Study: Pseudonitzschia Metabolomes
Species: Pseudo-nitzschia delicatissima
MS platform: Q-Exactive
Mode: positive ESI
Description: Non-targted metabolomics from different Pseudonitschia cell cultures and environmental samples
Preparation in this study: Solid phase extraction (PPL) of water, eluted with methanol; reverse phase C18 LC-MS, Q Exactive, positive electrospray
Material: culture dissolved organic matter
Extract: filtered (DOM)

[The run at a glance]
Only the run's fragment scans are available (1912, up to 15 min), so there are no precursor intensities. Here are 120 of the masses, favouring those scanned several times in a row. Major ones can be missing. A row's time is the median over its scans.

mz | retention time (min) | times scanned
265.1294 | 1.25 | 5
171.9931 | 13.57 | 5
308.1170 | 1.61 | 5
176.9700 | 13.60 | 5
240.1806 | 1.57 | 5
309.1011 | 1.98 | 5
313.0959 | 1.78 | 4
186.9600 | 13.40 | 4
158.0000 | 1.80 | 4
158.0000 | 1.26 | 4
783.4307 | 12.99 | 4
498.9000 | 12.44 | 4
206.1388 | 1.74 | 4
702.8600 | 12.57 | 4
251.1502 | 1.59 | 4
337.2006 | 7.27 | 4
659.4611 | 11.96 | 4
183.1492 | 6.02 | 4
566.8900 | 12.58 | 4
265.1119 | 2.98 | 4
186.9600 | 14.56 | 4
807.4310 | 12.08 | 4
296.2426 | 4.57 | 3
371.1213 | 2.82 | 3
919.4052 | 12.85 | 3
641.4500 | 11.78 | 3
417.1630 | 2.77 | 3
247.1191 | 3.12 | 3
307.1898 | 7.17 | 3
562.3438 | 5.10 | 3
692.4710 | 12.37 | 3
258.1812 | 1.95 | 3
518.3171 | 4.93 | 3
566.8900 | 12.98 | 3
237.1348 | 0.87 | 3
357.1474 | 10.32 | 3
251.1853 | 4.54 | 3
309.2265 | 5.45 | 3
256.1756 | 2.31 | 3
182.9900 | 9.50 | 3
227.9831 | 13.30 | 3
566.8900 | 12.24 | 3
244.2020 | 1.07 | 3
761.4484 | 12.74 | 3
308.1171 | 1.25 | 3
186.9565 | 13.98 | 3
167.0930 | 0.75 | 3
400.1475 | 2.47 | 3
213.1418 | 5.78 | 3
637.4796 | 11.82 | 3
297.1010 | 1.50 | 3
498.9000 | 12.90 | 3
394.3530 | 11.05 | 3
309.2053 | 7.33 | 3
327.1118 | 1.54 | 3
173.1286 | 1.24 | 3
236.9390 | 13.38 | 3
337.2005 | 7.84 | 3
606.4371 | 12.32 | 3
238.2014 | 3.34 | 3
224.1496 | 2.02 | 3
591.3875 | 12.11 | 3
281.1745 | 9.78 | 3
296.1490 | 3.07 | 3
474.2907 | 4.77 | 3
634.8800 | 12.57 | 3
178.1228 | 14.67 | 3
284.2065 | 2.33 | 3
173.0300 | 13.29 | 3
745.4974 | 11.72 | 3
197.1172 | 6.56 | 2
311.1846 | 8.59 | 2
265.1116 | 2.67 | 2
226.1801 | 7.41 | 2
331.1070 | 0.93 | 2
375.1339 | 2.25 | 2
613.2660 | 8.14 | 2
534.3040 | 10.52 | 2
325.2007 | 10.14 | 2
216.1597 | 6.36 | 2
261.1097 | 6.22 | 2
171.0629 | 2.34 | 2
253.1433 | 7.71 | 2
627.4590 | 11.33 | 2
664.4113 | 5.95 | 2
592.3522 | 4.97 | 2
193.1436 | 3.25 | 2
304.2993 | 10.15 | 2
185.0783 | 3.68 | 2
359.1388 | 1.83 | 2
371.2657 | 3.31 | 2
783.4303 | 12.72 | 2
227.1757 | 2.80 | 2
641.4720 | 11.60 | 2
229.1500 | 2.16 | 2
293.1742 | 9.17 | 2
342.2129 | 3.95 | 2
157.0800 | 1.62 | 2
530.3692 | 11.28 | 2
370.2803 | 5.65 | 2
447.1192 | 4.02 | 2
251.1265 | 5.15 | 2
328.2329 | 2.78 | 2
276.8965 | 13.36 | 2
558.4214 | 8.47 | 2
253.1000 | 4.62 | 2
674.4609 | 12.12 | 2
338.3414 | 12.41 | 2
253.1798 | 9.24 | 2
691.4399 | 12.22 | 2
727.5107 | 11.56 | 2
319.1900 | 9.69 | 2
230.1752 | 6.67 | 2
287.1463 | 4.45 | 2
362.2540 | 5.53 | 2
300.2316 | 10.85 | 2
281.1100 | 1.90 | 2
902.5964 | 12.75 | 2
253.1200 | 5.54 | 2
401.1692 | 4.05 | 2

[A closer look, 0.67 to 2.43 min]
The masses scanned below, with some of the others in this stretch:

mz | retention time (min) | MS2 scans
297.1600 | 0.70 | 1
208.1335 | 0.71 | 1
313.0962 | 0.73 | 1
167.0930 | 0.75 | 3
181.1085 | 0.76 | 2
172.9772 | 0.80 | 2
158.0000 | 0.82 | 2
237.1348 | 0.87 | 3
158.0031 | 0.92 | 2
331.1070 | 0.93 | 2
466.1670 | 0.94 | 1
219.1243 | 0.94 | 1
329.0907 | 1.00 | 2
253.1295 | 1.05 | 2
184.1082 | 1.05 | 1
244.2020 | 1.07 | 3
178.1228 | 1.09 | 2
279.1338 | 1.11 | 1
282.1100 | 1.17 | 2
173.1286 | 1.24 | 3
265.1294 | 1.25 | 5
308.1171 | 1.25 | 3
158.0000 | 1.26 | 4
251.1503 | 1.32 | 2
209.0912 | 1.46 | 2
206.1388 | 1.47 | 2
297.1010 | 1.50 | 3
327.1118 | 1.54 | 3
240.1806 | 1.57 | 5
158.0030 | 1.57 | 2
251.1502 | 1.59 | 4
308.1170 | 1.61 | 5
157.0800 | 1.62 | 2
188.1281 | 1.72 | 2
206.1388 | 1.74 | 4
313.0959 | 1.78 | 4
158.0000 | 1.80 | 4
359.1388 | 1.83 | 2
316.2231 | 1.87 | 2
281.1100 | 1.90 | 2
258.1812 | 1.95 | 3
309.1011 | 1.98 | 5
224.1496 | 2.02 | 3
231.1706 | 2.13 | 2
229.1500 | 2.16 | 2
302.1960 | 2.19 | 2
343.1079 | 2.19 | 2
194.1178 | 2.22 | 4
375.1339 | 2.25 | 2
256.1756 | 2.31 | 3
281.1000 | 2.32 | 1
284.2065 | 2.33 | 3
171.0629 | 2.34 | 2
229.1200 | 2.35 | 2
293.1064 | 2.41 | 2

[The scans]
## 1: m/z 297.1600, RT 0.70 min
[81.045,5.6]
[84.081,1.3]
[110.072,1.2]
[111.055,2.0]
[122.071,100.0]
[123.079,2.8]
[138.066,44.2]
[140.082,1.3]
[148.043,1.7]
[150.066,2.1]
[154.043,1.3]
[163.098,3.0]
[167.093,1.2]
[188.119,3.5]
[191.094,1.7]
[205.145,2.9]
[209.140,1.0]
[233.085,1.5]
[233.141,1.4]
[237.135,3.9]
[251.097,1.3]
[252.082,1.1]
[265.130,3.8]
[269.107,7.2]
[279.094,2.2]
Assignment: By mass alone: 122.071 C6H8N3+, 81.045 C4H5N2+.

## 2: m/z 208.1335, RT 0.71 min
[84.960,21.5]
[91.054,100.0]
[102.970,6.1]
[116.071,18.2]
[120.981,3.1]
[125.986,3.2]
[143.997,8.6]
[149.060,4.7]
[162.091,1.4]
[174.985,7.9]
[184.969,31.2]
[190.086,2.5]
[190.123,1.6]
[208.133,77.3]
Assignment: Ion formula C12H18NO2+; adduct and structure open. Confidence 0.99.
Peaks:
- 91.054 = C7H7+ (loss of C5H11NO2)
- 116.071 = C5H10NO2+ (loss of C7H8)
- 149.060 = C9H9O2+ (loss of C3H9N)
- 208.133 = precursor

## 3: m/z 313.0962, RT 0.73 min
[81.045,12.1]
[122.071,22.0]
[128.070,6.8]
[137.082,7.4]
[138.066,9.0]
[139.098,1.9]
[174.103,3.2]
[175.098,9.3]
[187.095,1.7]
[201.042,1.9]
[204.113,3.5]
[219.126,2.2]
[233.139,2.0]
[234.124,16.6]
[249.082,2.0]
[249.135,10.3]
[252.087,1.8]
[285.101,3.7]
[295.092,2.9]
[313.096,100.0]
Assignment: Best ion formula, uncertain: C12H17N4O4S+. Another ion of the same compound would help confirm this. Confidence 0.63.
Peaks:
- 81.045 = C4H5N2+
- 122.071 = C6H8N3+ (loss of C6H9NO4S)
- 128.070 = C6H10NO2+ (loss of C6H7N3O2S)
- 137.082 = C6H9N4+ (loss of C6H8O4S)
- 138.066 = C6H8N3O+ (loss of C6H9NO3S)
- 139.098 = C6H11N4+ (loss of C6H6O4S)
- 174.103 = C10H12N3+ (loss of C2H5NO4S)
- 175.098 = C9H11N4+ (loss of C3H6O4S)
- 204.113 = C11H14N3O+ (loss of CH3NO3S)
- 234.124 = C12H16N3O2+ (loss of HNO2S)
- 249.082 = C11H13N4OS+ (loss of CH2O2 + H2O)
- 249.135 = C12H17N4O2+ (loss of O2S)
- 285.101 = C11H17N4O3S+ (loss of CO)
- 313.096 = precursor

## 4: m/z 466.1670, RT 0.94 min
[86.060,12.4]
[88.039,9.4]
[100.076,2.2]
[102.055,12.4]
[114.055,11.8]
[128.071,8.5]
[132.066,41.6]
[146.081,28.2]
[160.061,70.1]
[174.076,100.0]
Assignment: Ion formula C17H28N3O12+; adduct and structure open. Confidence 0.97. Class: Carboxylic acids and derivatives.
Peaks:
- 86.060 = C4H8NO+
- 88.039 = C3H6NO2+
- 102.055 = C4H8NO2+
- 114.055 = C5H8NO2+
- 128.071 = C6H10NO2+
- 132.066 = C5H10NO3+
- 146.081 = C6H12NO3+
- 160.061 = C6H10NO4+
- 174.076 = C7H12NO4+

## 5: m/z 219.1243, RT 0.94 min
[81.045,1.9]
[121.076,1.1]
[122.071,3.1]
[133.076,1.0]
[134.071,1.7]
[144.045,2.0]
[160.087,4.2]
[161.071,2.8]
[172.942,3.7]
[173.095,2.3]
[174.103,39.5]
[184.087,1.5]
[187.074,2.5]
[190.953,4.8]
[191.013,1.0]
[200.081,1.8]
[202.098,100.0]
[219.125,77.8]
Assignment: Ion C11H15N4O+, likely [M+H]+ of C11H14N4O; structure open. Confidence 0.81.
Peaks:
- 160.087 = C9H10N3+ (loss of C2H5NO)
- 174.103 = C10H12N3+ (loss of CH3NO)
- 202.098 = C11H12N3O+ (loss of NH3)
- 219.125 = precursor

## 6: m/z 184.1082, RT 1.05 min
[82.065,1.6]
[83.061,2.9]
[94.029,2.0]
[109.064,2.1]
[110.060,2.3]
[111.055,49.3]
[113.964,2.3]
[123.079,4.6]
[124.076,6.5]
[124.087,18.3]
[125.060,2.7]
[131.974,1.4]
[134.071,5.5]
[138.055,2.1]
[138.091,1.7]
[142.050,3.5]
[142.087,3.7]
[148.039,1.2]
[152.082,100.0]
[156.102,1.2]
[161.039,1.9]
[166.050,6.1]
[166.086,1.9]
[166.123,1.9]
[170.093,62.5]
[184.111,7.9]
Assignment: Ion C8H14N3O2+, likely [M+H]+ of C8H13N3O2; structure open. Confidence 0.95.
Peaks:
- 111.055 = C5H7N2O+ (loss of C3H7NO)
- 124.076 = C7H10NO+ (loss of CH4N2O)
- 124.087 = C6H10N3+ (loss of C2H4O2)
- 134.071 = C7H8N3+
- 152.082 = C7H10N3O+ (loss of CH4O)
- 170.093 = C7H12N3O2+ (loss of CH2)

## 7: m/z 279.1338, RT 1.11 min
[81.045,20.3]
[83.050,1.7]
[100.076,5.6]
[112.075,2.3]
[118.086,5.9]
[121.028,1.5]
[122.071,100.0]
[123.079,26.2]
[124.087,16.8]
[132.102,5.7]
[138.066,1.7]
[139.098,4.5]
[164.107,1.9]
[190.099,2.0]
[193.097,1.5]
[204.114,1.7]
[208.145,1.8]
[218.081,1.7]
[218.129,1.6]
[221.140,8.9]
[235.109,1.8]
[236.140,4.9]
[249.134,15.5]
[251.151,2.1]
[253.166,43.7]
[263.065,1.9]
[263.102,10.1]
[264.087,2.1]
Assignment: By mass alone: 132.102 C6H14NO2+, 124.087 C6H10N3+, 122.071 C6H8N3+, 118.086 C5H12NO2+, 100.076 C5H10NO+, 81.045 C4H5N2+.

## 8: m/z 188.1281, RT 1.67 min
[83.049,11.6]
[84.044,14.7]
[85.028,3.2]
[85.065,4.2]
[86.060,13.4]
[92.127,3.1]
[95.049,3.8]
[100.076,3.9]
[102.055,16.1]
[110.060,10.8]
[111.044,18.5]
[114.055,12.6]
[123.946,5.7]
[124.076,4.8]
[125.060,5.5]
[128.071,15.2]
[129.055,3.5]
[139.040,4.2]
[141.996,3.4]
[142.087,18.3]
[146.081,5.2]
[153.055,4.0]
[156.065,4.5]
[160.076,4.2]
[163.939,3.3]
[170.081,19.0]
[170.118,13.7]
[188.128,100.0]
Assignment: Ion C9H18NO3+, likely [M+H]+ of C9H17NO3; structure open. Confidence 0.73.
Peaks:
- 83.049 = C5H7O+ (loss of C4H11NO2)
- 84.044 = C4H6NO+ (loss of C5H12O2)
- 85.028 = C4H5O2+ (loss of C5H13NO)
- 85.065 = C5H9O+ (loss of C4H9NO2)
- 86.060 = C4H8NO+ (loss of C5H10O2)
- 95.049 = C6H7O+
- 100.076 = C5H10NO+ (loss of C4H8O2)
- 102.055 = C4H8NO2+ (loss of C5H10O)
- 110.060 = C6H8NO+
- 111.044 = C6H7O2+
- 114.055 = C5H8NO2+ (loss of C4H10O)
- 124.076 = C7H10NO+
- 125.060 = C7H9O2+
- 128.071 = C6H10NO2+ (loss of C3H8O)
- 129.055 = C6H9O3+ (loss of C3H9N)
- 142.087 = C7H12NO2+ (loss of C2H6O)
- 146.081 = C6H12NO3+ (loss of C3H6)
- 170.118 = C9H16NO2+ (loss of H2O)
- 188.128 = precursor

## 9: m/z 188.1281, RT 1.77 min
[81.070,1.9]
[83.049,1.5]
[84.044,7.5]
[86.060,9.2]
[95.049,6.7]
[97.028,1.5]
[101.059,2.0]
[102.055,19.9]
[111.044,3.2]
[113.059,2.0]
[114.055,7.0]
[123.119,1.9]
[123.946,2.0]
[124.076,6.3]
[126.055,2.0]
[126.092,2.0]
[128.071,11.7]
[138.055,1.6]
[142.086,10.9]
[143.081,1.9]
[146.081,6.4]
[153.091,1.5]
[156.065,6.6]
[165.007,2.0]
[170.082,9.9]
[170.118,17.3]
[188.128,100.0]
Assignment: Ion formula C9H18NO3+; adduct and structure open. Confidence 1.00.
Peaks:
- 81.070 = C6H9+ (loss of C3H9NO3)
- 83.049 = C5H7O+ (loss of C4H11NO2)
- 84.044 = C4H6NO+ (loss of C5H12O2)
- 86.060 = C4H8NO+ (loss of C5H10O2)
- 95.049 = C6H7O+
- 97.028 = C5H5O2+
- 101.059 = C5H9O2+ (loss of C4H9NO)
- 102.055 = C4H8NO2+ (loss of C5H10O)
- 111.044 = C6H7O2+
- 113.059 = C6H9O2+ (loss of C3H9NO)
- 114.055 = C5H8NO2+ (loss of C4H10O)
- 124.076 = C7H10NO+
- 126.055 = C6H8NO2+
- 126.092 = C7H12NO+ (loss of C2H6O2)
- 128.071 = C6H10NO2+ (loss of C3H8O)
- 142.086 = C7H12NO2+ (loss of C2H6O)
- 146.081 = C6H12NO3+ (loss of C3H6)
- 153.091 = C9H13O2+ (loss of H2O + NH3)
- 170.118 = C9H16NO2+ (loss of H2O)
- 188.128 = precursor

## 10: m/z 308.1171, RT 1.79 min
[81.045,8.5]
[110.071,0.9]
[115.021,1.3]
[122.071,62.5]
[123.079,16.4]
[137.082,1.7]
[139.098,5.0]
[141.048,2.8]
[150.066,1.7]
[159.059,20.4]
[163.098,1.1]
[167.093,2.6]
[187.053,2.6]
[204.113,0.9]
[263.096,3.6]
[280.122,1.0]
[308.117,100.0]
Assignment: Ion formula C13H18N5O2S+; adduct and structure open. Confidence 0.91.
Peaks:
- 81.045 = C4H5N2+
- 122.071 = C6H8N3+ (loss of C7H10N2O2S)
- 123.079 = C6H9N3+•
- 139.098 = C6H11N4+ (loss of C7H7NO2S)
- 141.048 = C6H9N2S+ (loss of C7H9N3O2)
- 159.059 = C6H11N2OS+ (loss of C7H7N3O)
- 167.093 = C7H11N4O+ (loss of C6H7NOS)
- 187.053 = C7H11N2O2S+ (loss of C6H7N3)
- 263.096 = C12H15N4OS+ (loss of CH3NO)
- 308.117 = precursor

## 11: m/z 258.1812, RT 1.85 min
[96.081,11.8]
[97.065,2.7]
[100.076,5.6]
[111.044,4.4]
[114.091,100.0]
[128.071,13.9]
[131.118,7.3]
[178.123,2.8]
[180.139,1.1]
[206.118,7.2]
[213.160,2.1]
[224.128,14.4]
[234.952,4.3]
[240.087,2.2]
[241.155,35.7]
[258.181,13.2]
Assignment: Ion C12H24N3O3+, likely [M+H]+ of C12H23N3O3; structure open. Confidence 0.97. Class: Fatty Acyls.
Peaks:
- 96.081 = C6H10N+ (loss of C6H14N2O3)
- 100.076 = C5H10NO+ (loss of C7H14N2O2)
- 111.044 = C6H7O2+ (loss of C6H17N3O)
- 114.091 = C6H12NO+ (loss of C6H12N2O2)
- 128.071 = C6H10NO2+ (loss of C6H14N2O)
- 131.118 = C6H15N2O+ (loss of C6H9NO2)
- 241.155 = C12H21N2O3+ (loss of NH3)
- 258.181 = precursor
Ranked candidates for C12H23N3O3 [M+H]+:
- NC(=O)CCCCCNC(=O)CCCCC(N)=O (in silico): 18%
- other: 82%

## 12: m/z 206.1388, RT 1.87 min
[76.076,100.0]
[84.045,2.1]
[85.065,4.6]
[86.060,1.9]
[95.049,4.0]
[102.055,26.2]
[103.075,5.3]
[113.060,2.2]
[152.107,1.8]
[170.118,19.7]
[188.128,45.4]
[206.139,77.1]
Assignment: Neutral formula C9H19NO4 ([M+H]+); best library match Dexpanthenol, SMILES CC(C)(CO)C(O)C(=O)NCCCO. (Fatty Acyls).
Peaks:
- 76.076 = C3H10NO+ (loss of C6H10O3)
- 84.045 = C4H6NO+
- 85.065 = C5H9O+ (loss of C4H11NO3)
- 86.060 = C4H8NO+ (loss of C5H12O3)
- 95.049 = C6H7O+
- 102.055 = C4H8NO2+ (loss of C5H12O2)
- 103.075 = C5H11O2+ (loss of C4H9NO2)
- 113.060 = C6H9O2+
- 152.107 = C9H14NO+ (loss of 3 H2O)
- 170.118 = C9H16NO2+ (loss of 2 H2O)
- 188.128 = C9H18NO3+ (loss of H2O)
- 206.139 = precursor

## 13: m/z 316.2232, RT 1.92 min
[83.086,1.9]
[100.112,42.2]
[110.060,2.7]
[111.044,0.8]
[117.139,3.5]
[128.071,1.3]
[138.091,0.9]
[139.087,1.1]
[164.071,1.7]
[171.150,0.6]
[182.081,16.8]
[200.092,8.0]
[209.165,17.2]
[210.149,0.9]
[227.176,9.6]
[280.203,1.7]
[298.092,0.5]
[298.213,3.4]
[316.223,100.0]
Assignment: Best ion formula, uncertain: C15H30N3O4+. Confidence 0.73.
Peaks:
- 83.086 = C6H11+
- 100.112 = C6H14N+
- 110.060 = C6H8NO+
- 117.139 = C6H17N2+ (loss of C9H13NO4)
- 164.071 = C9H10NO2+
- 200.092 = C9H14NO4+ (loss of C6H16N2)
- 209.165 = C12H21N2O+ (loss of C3H9NO3)
- 227.176 = C12H23N2O2+ (loss of C3H7NO2)
- 280.203 = C15H26N3O2+ (loss of 2 H2O)
- 298.213 = C15H28N3O3+ (loss of H2O)
- 316.223 = precursor

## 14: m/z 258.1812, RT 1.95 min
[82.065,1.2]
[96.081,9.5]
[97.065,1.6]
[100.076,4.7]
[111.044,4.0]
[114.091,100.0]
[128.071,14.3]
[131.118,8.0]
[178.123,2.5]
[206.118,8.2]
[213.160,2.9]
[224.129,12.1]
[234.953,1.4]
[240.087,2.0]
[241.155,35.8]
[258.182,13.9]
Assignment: Ion C12H24N3O3+, likely [M+H]+ of C12H23N3O3; structure open. Confidence 0.97. Class: Fatty Acyls.
Peaks:
- 96.081 = C6H10N+ (loss of C6H14N2O3)
- 100.076 = C5H10NO+ (loss of C7H14N2O2)
- 111.044 = C6H7O2+ (loss of C6H17N3O)
- 114.091 = C6H12NO+ (loss of C6H12N2O2)
- 128.071 = C6H10NO2+ (loss of C6H14N2O)
- 131.118 = C6H15N2O+ (loss of C6H9NO2)
- 241.155 = C12H21N2O3+ (loss of NH3)
- 258.182 = precursor
Ranked candidates for C12H23N3O3 [M+H]+:
- NC(=O)CCCCCNC(=O)CCCCC(N)=O (in silico): 18%
- other: 82%

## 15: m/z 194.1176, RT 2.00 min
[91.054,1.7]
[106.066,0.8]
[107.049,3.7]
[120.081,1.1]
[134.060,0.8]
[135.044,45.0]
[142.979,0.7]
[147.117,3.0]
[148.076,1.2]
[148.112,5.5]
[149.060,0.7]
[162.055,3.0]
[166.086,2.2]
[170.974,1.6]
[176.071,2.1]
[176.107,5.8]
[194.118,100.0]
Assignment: Ion C11H16NO2+, likely [M+H]+ of C11H15NO2; structure open. Confidence 0.87.
Peaks:
- 107.049 = C7H7O+ (loss of C4H9NO)
- 135.044 = C8H7O2+ (loss of C3H9N)
- 148.112 = C10H14N+ (loss of CH2O2)
- 166.086 = C9H12NO2+ (loss of C2H4)
- 176.107 = C11H14NO+ (loss of H2O)
- 194.118 = precursor
Ranked candidates for C11H15NO2 [M+H]+:
- 2-phenyl-2-(propylamino)acetic acid, CCCNC(C(=O)O)c1ccccc1: 14%
- 2-phenyl-2-(trimethylazaniumyl)acetate, C[N+](C)(C)C(C(=O)[O-])c1ccccc1: 7%
- other: 79%

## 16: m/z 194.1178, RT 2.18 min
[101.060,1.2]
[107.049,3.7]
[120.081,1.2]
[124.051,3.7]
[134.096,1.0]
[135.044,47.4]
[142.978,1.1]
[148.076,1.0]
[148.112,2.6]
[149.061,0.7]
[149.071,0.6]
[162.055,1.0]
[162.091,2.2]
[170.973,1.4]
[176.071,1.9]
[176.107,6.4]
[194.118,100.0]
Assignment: Ion C11H16NO2+, likely [M+H]+ of C11H15NO2; structure open. Confidence 0.86.
Peaks:
- 107.049 = C7H7O+ (loss of C4H9NO)
- 135.044 = C8H7O2+ (loss of C3H9N)
- 148.112 = C10H14N+ (loss of CH2O2)
- 162.091 = C10H12NO+ (loss of CH4O)
- 176.107 = C11H14NO+ (loss of H2O)
- 194.118 = precursor
Ranked candidates for C11H15NO2 [M+H]+:
- 2-phenyl-2-(propylamino)acetic acid, CCCNC(C(=O)O)c1ccccc1: 14%
- 2-phenyl-2-(trimethylazaniumyl)acetate, C[N+](C)(C)C(C(=O)[O-])c1ccccc1: 7%
- other: 79%

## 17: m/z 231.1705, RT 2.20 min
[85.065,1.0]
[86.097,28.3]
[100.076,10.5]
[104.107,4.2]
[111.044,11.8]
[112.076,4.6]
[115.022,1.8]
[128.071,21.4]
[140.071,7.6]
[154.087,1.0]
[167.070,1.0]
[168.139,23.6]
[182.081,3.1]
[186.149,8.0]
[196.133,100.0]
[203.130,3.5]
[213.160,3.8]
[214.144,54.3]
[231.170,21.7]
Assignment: Ion C11H23N2O3+, likely [M+H]+ of C11H22N2O3; structure open. Confidence 0.72.
Peaks:
- 86.097 = C5H12N+ (loss of C6H11NO3)
- 100.076 = C5H10NO+ (loss of C6H13NO2)
- 104.107 = C5H14NO+ (loss of C6H9NO2)
- 111.044 = C6H7O2+
- 112.076 = C6H10NO+ (loss of C5H13NO2)
- 128.071 = C6H10NO2+ (loss of C5H13NO)
- 168.139 = C10H18NO+ (loss of CH5NO2)
- 186.149 = C10H20NO2+ (loss of CH3NO)
- 196.133 = C11H18NO2+ (loss of H2O + NH3)
- 214.144 = C11H20NO3+ (loss of NH3)
- 231.170 = precursor
Ranked candidates for C11H22N2O3 [M+H]+:
- NC(=O)CCCCC(=O)NCCCCCO (in silico): 14%
- other: 86%

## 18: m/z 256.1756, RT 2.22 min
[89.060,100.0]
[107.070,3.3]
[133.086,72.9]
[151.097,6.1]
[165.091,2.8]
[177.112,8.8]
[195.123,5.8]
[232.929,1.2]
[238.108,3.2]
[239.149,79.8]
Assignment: pentaethylene glycol, OCCOCCOCCOCCOCCO; C10H22O6, [M+NH4]+. No standard was run. Confidence 0.91. Class: Organooxygen compounds.
Peaks:
- 89.060 = C4H9O2+
- 133.086 = C6H13O3+
- 151.097 = C6H15O4+ (loss of C4H11NO2)
- 177.112 = C8H17O4+
- 195.123 = C8H19O5+ (loss of C2H7NO)
- 239.149 = C10H23O6+ (loss of NH3)
Ranked candidates for C10H22O6 [M+NH4]+:
- pentaethylene glycol, OCCOCCOCCOCCOCCO: 91%
- other: 9%

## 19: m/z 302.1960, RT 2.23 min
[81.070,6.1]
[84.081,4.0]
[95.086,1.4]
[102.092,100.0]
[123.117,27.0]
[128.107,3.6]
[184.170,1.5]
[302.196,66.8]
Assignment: Ion C15H28NO5+, likely [M+H]+ of C15H27NO5; structure open. Confidence 0.99.
Peaks:
- 81.070 = C6H9+
- 84.081 = C5H10N+
- 102.092 = C5H12NO+
- 123.117 = C9H15+ (loss of C6H13NO5)
- 302.196 = precursor
Ranked candidates for C15H27NO5 [M+H]+:
- CC1(C)CC(OC(=O)CCC(=O)O)CC(C)(C)N1CCO: 61%
- CC1(C)CC(O)CC(C)(C)N1CCOC(=O)CCC(=O)O: 5%
- CCON1C(C)(C)CC(OC(=O)CCC(=O)O)CC1(C)C: 4%
- CC(O)N1C(C)(C)CC(OC(=O)CCC(=O)O)CC1(C)C: 3%
- other: 27%

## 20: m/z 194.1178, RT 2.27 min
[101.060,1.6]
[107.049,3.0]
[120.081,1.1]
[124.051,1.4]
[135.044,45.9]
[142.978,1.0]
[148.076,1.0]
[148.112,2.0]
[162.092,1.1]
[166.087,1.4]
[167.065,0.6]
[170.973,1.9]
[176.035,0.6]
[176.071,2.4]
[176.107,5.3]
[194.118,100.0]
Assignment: Ion C11H16NO2+, likely [M+H]+ of C11H15NO2; structure open. Confidence 0.87.
Peaks:
- 107.049 = C7H7O+ (loss of C4H9NO)
- 135.044 = C8H7O2+ (loss of C3H9N)
- 148.112 = C10H14N+ (loss of CH2O2)
- 176.107 = C11H14NO+ (loss of H2O)
- 194.118 = precursor
Ranked candidates for C11H15NO2 [M+H]+:
- 2-phenyl-2-(propylamino)acetic acid, CCCNC(C(=O)O)c1ccccc1: 14%
- 2-phenyl-2-(trimethylazaniumyl)acetate, C[N+](C)(C)C(C(=O)[O-])c1ccccc1: 7%
- other: 79%

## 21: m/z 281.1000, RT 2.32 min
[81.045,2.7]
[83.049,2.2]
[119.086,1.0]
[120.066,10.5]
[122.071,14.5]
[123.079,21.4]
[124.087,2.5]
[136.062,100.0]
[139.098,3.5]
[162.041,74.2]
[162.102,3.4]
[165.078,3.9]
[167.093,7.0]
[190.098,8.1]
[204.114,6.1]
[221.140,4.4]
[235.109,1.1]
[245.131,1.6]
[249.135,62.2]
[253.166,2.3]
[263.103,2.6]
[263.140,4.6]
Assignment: Ion C10H13N6O4+, likely [M+H]+ of C10H12N6O4; structure open. Confidence 0.99.
Peaks:
- 120.066 = C4H10NO3+ (loss of C6H3N5O)
- 122.071 = C6H8N3+ (loss of C4H5N3O4)
- 123.079 = C6H9N3+•
- 136.062 = C5H6N5+ (loss of C5H7NO4)
- 162.041 = C6H4N5O+ (loss of C4H9NO3)
- 167.093 = C7H11N4O+ (loss of C3H2N2O3)
Ranked candidates for C10H12N6O4 [M+H]+:
- 3-hydroxy-2-(7H-purin-6-ylcarbamoylamino)butanoic acid, CC(O)C(NC(=O)Nc1ncnc2nc[nH]c12)C(=O)O: 47%
- other: 53%

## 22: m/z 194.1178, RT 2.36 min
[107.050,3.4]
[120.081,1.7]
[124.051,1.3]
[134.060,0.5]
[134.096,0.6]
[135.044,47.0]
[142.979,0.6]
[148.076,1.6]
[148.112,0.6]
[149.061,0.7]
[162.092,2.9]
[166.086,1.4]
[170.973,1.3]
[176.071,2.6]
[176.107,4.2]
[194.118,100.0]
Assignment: Ion formula C11H16NO2+; adduct and structure open. Confidence 1.00.
Peaks:
- 107.050 = C7H7O+ (loss of C4H9NO)
- 135.044 = C8H7O2+ (loss of C3H9N)
- 162.092 = C10H12NO+ (loss of CH4O)
- 176.107 = C11H14NO+ (loss of H2O)
- 194.118 = precursor

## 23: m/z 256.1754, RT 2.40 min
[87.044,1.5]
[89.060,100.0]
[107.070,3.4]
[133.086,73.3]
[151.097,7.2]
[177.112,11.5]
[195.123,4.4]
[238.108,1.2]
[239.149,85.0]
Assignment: pentaethylene glycol, OCCOCCOCCOCCOCCO; C10H22O6, [M+NH4]+. No standard was run. Confidence 0.91. Class: Organooxygen compounds.
Peaks:
- 89.060 = C4H9O2+
- 133.086 = C6H13O3+
- 151.097 = C6H15O4+ (loss of C4H11NO2)
- 177.112 = C8H17O4+
- 195.123 = C8H19O5+ (loss of C2H7NO)
- 239.149 = C10H23O6+ (loss of NH3)
Ranked candidates for C10H22O6 [M+NH4]+:
- pentaethylene glycol, OCCOCCOCCOCCOCCO: 91%
- other: 9%

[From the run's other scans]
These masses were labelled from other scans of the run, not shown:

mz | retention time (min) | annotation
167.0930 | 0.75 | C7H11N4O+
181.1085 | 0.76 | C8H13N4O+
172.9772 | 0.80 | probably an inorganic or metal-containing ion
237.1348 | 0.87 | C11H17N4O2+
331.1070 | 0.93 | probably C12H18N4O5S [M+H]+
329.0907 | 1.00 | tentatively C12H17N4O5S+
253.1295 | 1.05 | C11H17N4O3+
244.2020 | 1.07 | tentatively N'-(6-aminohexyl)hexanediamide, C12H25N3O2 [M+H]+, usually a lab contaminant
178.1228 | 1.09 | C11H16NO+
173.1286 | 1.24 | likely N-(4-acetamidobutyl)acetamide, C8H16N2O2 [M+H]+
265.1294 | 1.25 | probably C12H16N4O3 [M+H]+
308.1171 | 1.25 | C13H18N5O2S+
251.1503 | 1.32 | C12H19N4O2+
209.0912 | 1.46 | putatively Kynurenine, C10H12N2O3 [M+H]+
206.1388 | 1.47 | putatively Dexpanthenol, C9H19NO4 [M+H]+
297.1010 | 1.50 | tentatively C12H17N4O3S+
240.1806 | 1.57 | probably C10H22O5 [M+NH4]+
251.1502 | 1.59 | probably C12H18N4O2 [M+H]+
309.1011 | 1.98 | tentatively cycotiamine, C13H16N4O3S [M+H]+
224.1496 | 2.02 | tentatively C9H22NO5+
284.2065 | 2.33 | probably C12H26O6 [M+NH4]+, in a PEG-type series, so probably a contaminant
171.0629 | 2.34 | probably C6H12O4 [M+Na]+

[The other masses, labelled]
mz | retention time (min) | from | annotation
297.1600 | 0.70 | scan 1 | unassigned
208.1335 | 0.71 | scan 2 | C12H18NO2+
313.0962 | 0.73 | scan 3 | tentatively C12H17N4O4S+
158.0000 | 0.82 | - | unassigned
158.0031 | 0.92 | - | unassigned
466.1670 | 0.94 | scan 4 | C17H28N3O12+
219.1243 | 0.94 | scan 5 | probably C11H14N4O [M+H]+
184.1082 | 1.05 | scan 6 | probably C8H13N3O2 [M+H]+
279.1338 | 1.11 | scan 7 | unassigned
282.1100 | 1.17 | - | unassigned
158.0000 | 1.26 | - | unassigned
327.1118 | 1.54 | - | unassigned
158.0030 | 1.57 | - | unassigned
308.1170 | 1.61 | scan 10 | C13H18N5O2S+
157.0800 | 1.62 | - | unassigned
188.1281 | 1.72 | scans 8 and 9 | probably C9H17NO3 [M+H]+
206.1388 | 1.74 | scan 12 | putatively Dexpanthenol, C9H19NO4 [M+H]+
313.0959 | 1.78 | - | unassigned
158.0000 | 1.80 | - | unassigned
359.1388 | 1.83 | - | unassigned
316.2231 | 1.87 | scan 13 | tentatively C15H30N3O4+
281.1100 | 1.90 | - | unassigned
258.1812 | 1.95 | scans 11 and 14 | probably C12H23N3O3 [M+H]+
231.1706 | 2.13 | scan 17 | probably C11H22N2O3 [M+H]+
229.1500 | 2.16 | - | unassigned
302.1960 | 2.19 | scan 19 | probably C15H27NO5 [M+H]+
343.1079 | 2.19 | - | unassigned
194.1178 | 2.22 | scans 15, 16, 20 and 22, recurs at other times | probably C11H15NO2 [M+H]+ (perhaps background, or a peak's tail)
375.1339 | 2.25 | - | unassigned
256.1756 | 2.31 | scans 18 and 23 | pentaethylene glycol, C10H22O6 [M+NH4]+, usually a lab contaminant
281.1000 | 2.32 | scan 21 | probably C10H12N6O4 [M+H]+
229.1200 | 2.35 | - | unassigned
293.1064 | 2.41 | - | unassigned